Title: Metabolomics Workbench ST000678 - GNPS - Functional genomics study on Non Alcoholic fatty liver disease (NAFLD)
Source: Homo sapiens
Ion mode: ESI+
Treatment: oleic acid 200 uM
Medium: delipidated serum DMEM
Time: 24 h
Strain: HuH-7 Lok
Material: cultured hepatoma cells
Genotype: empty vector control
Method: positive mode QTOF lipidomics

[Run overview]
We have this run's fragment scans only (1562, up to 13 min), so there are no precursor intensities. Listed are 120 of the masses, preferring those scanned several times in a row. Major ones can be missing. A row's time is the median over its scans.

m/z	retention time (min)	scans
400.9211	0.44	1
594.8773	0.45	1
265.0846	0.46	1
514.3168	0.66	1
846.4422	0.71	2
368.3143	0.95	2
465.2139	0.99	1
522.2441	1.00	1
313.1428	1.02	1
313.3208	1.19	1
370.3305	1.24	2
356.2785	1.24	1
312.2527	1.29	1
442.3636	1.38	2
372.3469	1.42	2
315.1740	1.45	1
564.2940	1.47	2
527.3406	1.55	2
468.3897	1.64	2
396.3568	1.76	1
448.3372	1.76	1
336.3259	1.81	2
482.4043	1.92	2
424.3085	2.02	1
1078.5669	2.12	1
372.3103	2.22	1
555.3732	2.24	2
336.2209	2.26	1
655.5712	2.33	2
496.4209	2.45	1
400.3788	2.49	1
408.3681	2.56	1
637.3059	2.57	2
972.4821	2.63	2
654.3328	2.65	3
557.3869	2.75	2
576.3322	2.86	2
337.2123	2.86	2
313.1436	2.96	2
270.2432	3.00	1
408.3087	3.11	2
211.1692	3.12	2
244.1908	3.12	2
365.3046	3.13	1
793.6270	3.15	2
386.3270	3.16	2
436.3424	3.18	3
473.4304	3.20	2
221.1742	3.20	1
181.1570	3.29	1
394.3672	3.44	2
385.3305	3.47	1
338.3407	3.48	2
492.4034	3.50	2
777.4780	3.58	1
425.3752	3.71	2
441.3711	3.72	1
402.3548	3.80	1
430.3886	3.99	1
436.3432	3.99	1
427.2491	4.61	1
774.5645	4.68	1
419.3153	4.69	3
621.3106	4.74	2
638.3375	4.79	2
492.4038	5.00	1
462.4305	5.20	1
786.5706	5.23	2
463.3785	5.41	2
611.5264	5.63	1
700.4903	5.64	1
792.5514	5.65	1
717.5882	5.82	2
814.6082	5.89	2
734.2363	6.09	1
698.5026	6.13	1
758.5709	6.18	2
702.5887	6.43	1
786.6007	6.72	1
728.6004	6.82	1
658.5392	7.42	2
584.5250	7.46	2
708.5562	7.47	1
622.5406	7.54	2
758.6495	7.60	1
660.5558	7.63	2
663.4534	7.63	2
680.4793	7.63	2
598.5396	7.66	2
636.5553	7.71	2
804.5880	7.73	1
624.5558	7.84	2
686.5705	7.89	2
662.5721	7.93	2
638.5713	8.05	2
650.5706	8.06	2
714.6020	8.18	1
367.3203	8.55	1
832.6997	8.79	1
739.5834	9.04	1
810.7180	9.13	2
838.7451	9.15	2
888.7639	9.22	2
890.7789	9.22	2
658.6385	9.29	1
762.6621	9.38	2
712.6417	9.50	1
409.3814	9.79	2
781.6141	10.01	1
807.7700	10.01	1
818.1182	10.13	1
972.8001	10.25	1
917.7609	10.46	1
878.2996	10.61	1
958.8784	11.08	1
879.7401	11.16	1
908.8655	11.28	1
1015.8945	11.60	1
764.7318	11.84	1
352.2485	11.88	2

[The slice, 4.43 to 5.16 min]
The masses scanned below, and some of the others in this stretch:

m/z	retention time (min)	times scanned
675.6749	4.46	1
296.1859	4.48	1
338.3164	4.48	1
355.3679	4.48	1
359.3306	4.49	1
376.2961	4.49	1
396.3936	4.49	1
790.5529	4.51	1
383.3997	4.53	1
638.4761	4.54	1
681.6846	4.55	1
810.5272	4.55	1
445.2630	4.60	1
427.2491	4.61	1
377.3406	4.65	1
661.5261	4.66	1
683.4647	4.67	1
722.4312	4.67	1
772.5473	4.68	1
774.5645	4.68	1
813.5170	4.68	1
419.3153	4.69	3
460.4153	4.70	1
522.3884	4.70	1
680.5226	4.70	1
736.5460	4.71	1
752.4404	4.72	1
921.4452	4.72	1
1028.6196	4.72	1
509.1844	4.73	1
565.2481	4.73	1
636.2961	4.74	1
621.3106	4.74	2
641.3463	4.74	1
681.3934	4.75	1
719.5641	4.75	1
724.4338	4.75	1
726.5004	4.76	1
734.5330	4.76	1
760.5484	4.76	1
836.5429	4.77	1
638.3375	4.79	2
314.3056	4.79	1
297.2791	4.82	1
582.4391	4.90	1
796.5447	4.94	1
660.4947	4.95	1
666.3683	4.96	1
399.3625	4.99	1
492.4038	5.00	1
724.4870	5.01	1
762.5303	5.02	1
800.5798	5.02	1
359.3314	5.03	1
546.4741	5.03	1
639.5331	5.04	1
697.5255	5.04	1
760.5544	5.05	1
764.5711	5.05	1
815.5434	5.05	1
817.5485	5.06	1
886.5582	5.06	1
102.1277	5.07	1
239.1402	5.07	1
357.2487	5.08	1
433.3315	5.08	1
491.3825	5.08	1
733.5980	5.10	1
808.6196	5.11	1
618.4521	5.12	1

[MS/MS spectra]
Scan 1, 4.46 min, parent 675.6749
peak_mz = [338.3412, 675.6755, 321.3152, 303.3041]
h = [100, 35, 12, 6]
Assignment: Ion formula C44H87N2O2+; adduct and structure open. (p = 0.98). Class: Fatty Acyls.
Peak formulas, by exact mass: 303.3041: C22H39+ | 321.3152: C22H41O+ | 338.3412: C22H44NO+ | 675.6755: C44H87N2O2+ precursor

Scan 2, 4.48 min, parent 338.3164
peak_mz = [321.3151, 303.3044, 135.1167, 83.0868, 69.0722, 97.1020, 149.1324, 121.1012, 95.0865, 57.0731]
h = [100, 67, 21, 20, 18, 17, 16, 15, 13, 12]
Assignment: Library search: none. Formula: undetermined. Low-mass fragments fit 149.1324 C11H17+, 135.1167 C10H15+, 121.1012 C9H13+, 97.1020 C7H13+, 95.0865 C7H11+.

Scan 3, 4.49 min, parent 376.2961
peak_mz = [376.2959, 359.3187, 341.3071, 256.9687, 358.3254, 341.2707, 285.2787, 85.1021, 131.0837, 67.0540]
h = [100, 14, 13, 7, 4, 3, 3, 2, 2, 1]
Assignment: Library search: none. Formula: undetermined. Low-mass fragments fit 85.1021 C6H13+, 67.0540 C5H7+.

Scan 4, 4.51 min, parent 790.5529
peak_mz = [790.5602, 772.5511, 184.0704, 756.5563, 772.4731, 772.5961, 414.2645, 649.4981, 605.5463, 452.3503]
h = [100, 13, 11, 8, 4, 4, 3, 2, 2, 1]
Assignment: Ion formula probably C42H81NO10P+.

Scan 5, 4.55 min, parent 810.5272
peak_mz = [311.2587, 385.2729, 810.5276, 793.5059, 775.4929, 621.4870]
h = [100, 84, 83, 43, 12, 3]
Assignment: Ion C44H77NO10P+, likely [M+NH4]+ of C44H73O10P; structure open. (p = 0.98). Class: Glycerophospholipids.
Peak formulas, by exact mass: 311.2587: C19H35O3+ | 775.4929: C44H72O9P+ (loss of H2O + NH3) | 793.5059: C44H74O10P+ (loss of NH3) | 810.5276: C44H77NO10P+ precursor

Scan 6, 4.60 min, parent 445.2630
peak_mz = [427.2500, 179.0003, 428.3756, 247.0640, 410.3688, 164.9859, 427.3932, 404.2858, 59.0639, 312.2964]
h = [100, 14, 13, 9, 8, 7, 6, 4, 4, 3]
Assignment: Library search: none. Tentative formulas, best first: C23H41O6S+, score 0.20.

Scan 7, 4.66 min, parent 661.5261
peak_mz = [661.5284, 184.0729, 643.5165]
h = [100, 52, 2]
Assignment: Lipid: SM 31:1;O2 (C36H73N2O6P, [M+H]+). Sum composition; the individual chains are not resolved.
Peak formulas, by exact mass: 184.0729: C5H15NO4P+ | 661.5284: C36H74N2O6P+ precursor

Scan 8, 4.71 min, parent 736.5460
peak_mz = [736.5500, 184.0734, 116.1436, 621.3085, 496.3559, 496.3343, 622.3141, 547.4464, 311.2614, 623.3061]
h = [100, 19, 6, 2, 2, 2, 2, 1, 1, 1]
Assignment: Ion formula probably C39H79NO9P+. (p = 0.63).
Peak formulas, by exact mass: 116.1436: C7H18N+ | 184.0734: C5H15NO4P+ | 547.4464: C31H64O5P+ | 736.5500: C39H79NO9P+ precursor

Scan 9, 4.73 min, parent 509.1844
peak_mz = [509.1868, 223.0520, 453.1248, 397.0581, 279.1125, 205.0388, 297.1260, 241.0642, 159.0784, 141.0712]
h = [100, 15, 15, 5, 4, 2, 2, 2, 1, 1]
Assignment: Likely metal adduct ion. (p = 0.66)

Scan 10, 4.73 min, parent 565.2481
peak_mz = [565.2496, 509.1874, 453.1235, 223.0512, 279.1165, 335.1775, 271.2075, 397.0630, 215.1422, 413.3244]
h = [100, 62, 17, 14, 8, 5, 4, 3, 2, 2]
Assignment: Ion formula probably C29H43O7P2+. (p = 0.58).
Peak formulas, by exact mass: 223.0512: C11H12O3P+ | 279.1165: C22H15+ | 453.1235: C21H27O7P2+ | 509.1874: C25H35O7P2+ (loss of C4H8) | 565.2496: C29H43O7P2+ precursor

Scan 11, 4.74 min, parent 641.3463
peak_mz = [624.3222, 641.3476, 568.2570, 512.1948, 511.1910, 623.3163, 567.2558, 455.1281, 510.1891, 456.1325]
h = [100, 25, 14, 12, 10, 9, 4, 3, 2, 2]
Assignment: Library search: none. Tentative formulas, best first: C28H53N2O14+, score 0.17. Precursor loses NH3 to 624.3222.

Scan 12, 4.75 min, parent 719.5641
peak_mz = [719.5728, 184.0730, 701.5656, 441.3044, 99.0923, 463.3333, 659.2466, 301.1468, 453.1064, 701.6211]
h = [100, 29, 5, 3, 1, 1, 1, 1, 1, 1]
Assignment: Ion C39H80N2O7P+, likely [M+H]+ of C39H79N2O7P; structure open. This scan alone may not settle the call. (p = 0.85).
Peak formulas, by exact mass: 99.0923: C5H11N2+ | 184.0730: C5H15NO4P+ | 719.5728: C39H80N2O7P+ precursor

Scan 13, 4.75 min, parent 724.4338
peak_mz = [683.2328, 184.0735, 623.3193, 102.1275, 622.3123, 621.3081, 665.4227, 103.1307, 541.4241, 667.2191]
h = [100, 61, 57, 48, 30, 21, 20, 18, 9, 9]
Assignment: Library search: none. Formula: undetermined. Low-mass fragments fit 102.1275 C6H16N+.

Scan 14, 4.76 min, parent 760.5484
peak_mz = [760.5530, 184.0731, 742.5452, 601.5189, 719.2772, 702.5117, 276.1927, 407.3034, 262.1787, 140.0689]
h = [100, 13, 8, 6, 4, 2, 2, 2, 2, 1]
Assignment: Ion formula probably C41H79NO9P+. (p = 0.74).
Peak formulas, by exact mass: 184.0731: C5H15NO4P+ | 262.1787: C16H24NO2+ | 407.3034: C24H41NO4+• | 601.5189: C39H69O4+ | 760.5530: C41H79NO9P+ precursor

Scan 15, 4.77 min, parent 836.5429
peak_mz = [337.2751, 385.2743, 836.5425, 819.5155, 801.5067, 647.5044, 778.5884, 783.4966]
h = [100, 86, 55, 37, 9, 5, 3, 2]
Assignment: Ion C46H79NO10P+, likely [M+NH4]+ of C46H75O10P; structure open. (p = 0.98). Class: Glycerophospholipids.
Peak formulas, by exact mass: 337.2751: C21H37O3+ | 385.2743: C25H37O3+ | 801.5067: C46H74O9P+ (loss of H2O + NH3) | 819.5155: C46H76O10P+ (loss of NH3) | 836.5425: C46H79NO10P+ precursor

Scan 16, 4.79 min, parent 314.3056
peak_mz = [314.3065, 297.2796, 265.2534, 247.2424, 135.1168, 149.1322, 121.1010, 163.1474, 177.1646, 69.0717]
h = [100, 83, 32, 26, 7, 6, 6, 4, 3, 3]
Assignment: Probably FA 18:1 methyl ester, C19H36O2, as [M+NH4]+. (p = 0.72).
Peak formulas, by exact mass: 121.1010: C9H13+ | 135.1168: C10H15+ | 149.1322: C11H17+ | 163.1474: C12H19+ | 247.2424: C18H31+ | 265.2534: C18H33O+ | 297.2796: C19H37O2+ (loss of NH3) | 314.3065: C19H40NO2+ precursor

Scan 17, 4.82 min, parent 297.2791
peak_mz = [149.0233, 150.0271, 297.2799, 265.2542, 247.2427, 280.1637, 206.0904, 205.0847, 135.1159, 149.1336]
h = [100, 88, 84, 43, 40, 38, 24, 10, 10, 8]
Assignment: Comes out with scan 16, and together they fit one molecule, C19H36O2, as [M+NH4]+ there and [M+H]+ here. The ion is then C19H37O2+.

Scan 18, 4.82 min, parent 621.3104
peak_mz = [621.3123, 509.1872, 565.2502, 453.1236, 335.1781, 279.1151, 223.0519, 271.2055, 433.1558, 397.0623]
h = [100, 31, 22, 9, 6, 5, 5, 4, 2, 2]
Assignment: Ion C33H51O7P2+, likely [M+H]+ of C33H50O7P2; structure open. (p = 0.94). Class: Benzene and substituted derivatives.
Peak formulas, by exact mass: 223.0519: C11H12O3P+ | 271.2055: C19H27O+ | 397.0623: C17H19O7P2+ | 433.1558: C19H31O7P2+ | 453.1236: C21H27O7P2+ | 509.1872: C25H35O7P2+ | 565.2502: C29H43O7P2+ (loss of C4H8) | 621.3123: C33H51O7P2+ precursor

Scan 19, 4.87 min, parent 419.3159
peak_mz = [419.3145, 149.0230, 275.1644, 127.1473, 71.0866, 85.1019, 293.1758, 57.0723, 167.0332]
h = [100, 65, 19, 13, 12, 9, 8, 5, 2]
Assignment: [M+H]+ of C26H42O4; probably Diisononyl phthalate, CC(C)CCCCCCOC(=O)c1ccccc1C(=O)OCCCCCCC(C)C or a near isomer. (p = 0.76).
Peak formulas, by exact mass: 85.1019: C6H13+ | 127.1473: C9H19+ | 149.0230: C8H5O3+ | 275.1644: C17H23O3+ | 293.1758: C17H25O4+ | 419.3145: C26H43O4+ precursor

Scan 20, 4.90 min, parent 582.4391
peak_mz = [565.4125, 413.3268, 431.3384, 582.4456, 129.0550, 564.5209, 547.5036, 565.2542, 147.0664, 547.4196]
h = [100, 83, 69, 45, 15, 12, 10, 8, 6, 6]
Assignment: Ion formula probably C33H60NO7+. (p = 0.64).
Peak formulas, by exact mass: 129.0550: C6H9O3+ | 413.3268: C24H45O5+ | 431.3384: C24H47O6+ | 565.4125: C33H57O7+ (loss of NH3)

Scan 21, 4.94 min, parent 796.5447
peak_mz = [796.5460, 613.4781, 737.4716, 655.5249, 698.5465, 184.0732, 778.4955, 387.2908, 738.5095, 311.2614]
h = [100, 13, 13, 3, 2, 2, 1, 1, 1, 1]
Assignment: Ion formula probably C42H80NNaO9P+. (p = 0.80). Class: Glycerophospholipids. This scan alone may not settle the call.
Peak formulas, by exact mass: 387.2908: C25H39O3+ | 655.5249: C40H72NaO5+ | 737.4716: C39H71NaO9P+ (loss of C3H9N) | 796.5460: C42H80NNaO9P+ precursor

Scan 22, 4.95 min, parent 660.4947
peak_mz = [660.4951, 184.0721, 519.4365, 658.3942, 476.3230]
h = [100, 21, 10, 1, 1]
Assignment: Ion formula C36H71NO7P+; adduct and structure open. (p = 0.95)

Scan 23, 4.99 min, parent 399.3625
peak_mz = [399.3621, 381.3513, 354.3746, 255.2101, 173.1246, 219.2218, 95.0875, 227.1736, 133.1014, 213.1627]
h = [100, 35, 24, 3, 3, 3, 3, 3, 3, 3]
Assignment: Ion C28H47O+, likely [M+H]+ of C28H46O; structure open. (p = 0.90). Class: Steroids and steroid derivatives.
Peak formulas, by exact mass: 133.1014: C10H13+ | 213.1627: C16H21+ | 255.2101: C19H27+ | 381.3513: C28H45+ (loss of H2O) | 399.3621: C28H47O+ precursor
Ranked candidates for C28H46O [M+H]+: 0.25 episterol, C=C(CCC(C)C1CCC2C3=CCC4CC(O)CCC4(C)C3CCC21C)C(C)C | 0.18 fecosterol, C=C(CCC(C)C1CCC2C3=C(CCC21C)C1(C)CCC(O)CC1CC3)C(C)C | 0.13 4alpha-methylzymosterol, CC(C)=CCCC(C)C1CCC2C3=C(CCC21C)C1(C)CCC(O)C(C)C1CC3 | 0.10 CC(=CCCC(C)C1CCC2C3=C(CCC21C)C1(C)CCCC(C)C1CC3)CO | 0.04 C=C(C)C(C)CCC(C)C1CCC2C3=CCC4CC(O)CCC4(C)C3CCC21C | 0.30 not listed

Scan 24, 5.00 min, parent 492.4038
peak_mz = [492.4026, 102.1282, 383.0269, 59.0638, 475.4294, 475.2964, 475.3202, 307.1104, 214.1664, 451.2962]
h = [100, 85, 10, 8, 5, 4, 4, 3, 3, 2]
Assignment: Ion formula probably C30H54NO4+. This spectrum alone may not be enough to confirm it. (p = 0.74)

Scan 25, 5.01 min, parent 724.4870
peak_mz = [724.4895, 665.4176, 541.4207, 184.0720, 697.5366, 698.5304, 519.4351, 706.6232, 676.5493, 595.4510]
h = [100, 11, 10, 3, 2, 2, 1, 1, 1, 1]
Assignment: Ion C38H72NNaO8P+, likely [M+Na]+ of C38H72NO8P; structure open. (p = 0.95). Class: Glycerophospholipids.
Peak formulas, by exact mass: 665.4176: C35H63NaO8P+ (loss of C3H9N) | 724.4895: C38H72NNaO8P+ precursor

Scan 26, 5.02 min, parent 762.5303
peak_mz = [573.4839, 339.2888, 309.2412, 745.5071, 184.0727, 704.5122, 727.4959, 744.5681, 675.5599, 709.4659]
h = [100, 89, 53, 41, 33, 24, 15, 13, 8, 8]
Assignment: Ion formula C40H77NO10P+; adduct and structure open. (p = 0.98). Class: Glycerophospholipids.
Peak formulas, by exact mass: 184.0727: C5H15NO4P+ | 309.2412: C19H33O3+ | 339.2888: C21H39O3+ | 573.4839: C37H65O4+

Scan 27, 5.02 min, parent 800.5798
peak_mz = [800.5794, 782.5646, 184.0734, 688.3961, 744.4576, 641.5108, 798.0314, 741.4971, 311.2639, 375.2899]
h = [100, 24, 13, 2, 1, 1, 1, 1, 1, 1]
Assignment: A weak lead: PC 36:3;O, C44H82NO9P, [M+H]+. (p = 0.58).
Peak formulas, by exact mass: 184.0734: C5H15NO4P+ | 782.5646: C44H81NO8P+ (loss of H2O) | 800.5794: C44H83NO9P+ precursor

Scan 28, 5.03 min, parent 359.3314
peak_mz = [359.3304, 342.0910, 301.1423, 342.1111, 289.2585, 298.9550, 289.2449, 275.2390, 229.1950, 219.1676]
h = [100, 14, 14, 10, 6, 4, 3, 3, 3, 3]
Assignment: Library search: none. Formula: undetermined.

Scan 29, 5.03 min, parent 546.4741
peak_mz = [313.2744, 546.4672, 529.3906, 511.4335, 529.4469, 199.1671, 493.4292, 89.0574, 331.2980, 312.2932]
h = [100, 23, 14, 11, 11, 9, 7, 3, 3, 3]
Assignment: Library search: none. Tentative formulas, best first: C31H64NO6+, score 0.59. Top candidate: [M+NH4]+ of C31H60O6. Under C31H64NO6+: fragments: 529.4469 C31H61O6+, 511.4335 C31H59O5+, 313.2744 C19H37O3+. Precursor loses NH3 to 529.4469.

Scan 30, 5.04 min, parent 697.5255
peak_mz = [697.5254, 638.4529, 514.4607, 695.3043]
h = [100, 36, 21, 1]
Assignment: Lipid SM 32:1;O2 (C37H75N2O6P, [M+Na]+); chains and positions are not fixed. (p = 0.96).
Peak formulas, by exact mass: 638.4529: C34H66NNaO6P+ (loss of C3H9N) | 697.5254: C37H75N2NaO6P+ precursor

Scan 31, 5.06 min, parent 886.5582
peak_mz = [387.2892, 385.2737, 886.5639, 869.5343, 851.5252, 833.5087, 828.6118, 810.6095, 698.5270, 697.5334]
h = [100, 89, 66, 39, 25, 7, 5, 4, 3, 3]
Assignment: Ion C50H81NO10P+, likely [M+NH4]+ of C50H77O10P; structure open. (p = 0.97).
Peak formulas, by exact mass: 385.2737: C25H37O3+ | 387.2892: C25H39O3+ | 833.5087: C50H74O8P+ (loss of 2 H2O + NH3) | 851.5252: C50H76O9P+ (loss of H2O + NH3) | 869.5343: C50H78O10P+ (loss of NH3) | 886.5639: C50H81NO10P+ precursor

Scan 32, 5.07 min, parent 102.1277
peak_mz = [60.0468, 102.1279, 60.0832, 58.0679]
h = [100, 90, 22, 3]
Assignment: Ion formula probably C6H16N+.

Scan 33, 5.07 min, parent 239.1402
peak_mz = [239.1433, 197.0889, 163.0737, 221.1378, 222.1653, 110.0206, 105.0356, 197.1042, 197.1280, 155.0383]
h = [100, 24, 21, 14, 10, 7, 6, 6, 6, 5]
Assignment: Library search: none. Formula: undetermined.

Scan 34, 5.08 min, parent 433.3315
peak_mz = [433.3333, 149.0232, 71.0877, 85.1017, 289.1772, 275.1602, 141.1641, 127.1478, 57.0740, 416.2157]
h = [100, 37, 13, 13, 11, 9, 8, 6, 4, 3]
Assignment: Ion C27H45O4+, likely [M+H]+ of C27H44O4; structure open. (p = 0.92). Class: Benzene and substituted derivatives. This scan alone may not settle the call.
Peak formulas, by exact mass: 85.1017: C6H13+ | 127.1478: C9H19+ | 141.1641: C10H21+ | 149.0232: C8H5O3+ | 433.3333: C27H45O4+ precursor
Ranked candidates for C27H44O4 [M+H]+: 0.13 2-O-decyl 1-O-nonyl benzene-1,2-dicarboxylate, CCCCCCCCCCOC(=O)c1ccccc1C(=O)OCCCCCCCCC | 0.87 not listed

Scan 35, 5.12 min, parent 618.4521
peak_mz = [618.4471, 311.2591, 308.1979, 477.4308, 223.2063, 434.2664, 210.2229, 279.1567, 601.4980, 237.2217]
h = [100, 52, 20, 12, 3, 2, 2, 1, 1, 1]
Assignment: A weak lead: PE O-28:2, C33H64NO7P, [M+H]+. (p = 0.77).
Peak formulas, by exact mass: 223.2063: C15H27O+ | 308.1979: C14H31NO4P+ | 311.2591: C19H35O3+ | 434.2664: C21H41NO6P+ | 477.4308: C31H57O3+ | 618.4471: C33H65NO7P+ precursor

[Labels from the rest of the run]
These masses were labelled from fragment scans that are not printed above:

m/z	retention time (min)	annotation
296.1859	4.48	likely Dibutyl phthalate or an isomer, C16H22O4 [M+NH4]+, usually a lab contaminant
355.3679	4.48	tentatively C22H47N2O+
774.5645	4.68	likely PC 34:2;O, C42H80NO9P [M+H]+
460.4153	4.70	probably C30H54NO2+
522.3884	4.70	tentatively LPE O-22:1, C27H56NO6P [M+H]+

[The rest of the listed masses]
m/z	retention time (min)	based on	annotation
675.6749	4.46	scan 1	C44H87N2O2+
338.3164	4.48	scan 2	no label
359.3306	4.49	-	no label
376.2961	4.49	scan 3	no label
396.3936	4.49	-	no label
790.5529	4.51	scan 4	tentatively C42H81NO10P+
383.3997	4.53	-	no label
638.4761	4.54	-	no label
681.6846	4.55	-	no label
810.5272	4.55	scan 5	probably C44H73O10P [M+NH4]+
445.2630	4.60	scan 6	no label
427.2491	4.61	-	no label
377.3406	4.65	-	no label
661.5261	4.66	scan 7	SM 31:1;O2, C36H73N2O6P [M+H]+
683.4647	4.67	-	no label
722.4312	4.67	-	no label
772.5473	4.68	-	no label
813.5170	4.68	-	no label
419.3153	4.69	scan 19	likely Diisononyl phthalate or an isomer, C26H42O4 [M+H]+, usually a lab contaminant
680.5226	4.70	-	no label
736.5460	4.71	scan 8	tentatively C39H79NO9P+
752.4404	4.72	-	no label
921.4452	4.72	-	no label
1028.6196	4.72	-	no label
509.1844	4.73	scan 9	probably a metal adduct ion
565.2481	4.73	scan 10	tentatively C29H43O7P2+
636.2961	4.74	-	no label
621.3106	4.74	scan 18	probably C33H50O7P2 [M+H]+
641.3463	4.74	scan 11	no label
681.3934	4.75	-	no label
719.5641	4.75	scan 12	probably C39H79N2O7P [M+H]+
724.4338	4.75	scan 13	no label
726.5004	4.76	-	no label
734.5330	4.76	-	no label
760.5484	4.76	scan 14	tentatively C41H79NO9P+
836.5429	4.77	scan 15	probably C46H75O10P [M+NH4]+
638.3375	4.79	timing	probably [M+NH4]+ of the molecule that gives 621.3106 (C33H50O7P2)
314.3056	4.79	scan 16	likely FA 18:1 methyl ester, C19H36O2 [M+NH4]+
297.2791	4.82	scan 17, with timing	probably [M+H]+ of the molecule that gives 314.3056 (likely FA 18:1 methyl ester)
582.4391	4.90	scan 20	tentatively C33H60NO7+
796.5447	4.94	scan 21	tentatively C42H80NNaO9P+
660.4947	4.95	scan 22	C36H71NO7P+
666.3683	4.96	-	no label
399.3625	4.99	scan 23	probably C28H46O [M+H]+
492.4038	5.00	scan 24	tentatively C30H54NO4+
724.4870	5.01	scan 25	probably C38H72NO8P [M+Na]+
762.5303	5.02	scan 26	C40H77NO10P+
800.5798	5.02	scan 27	tentatively PC 36:3;O, C44H82NO9P [M+H]+
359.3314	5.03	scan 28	no label
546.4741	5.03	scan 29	no label
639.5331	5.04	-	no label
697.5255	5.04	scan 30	SM 32:1;O2, C37H75N2O6P [M+Na]+
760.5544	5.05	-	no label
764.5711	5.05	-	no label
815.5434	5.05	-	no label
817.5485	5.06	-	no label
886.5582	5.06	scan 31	probably C50H77O10P [M+NH4]+
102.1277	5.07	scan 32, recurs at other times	tentatively C6H16N+ (perhaps background, or a peak's tail)
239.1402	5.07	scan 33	no label
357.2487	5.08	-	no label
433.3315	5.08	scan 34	probably C27H44O4 [M+H]+
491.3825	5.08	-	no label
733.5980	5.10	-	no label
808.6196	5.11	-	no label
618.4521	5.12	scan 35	tentatively PE O-28:2, C33H64NO7P [M+H]+

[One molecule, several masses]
- At 4.74 min, 2 masses probably come from one molecule, C33H50O7P2: 621.3106 [M+H]+ and 638.3375 [M+NH4]+.
- At 4.79 min, 2 masses probably come from one molecule, likely FA 18:1 methyl ester (C19H36O2): 314.3056 [M+NH4]+ and 297.2791 [M+H]+.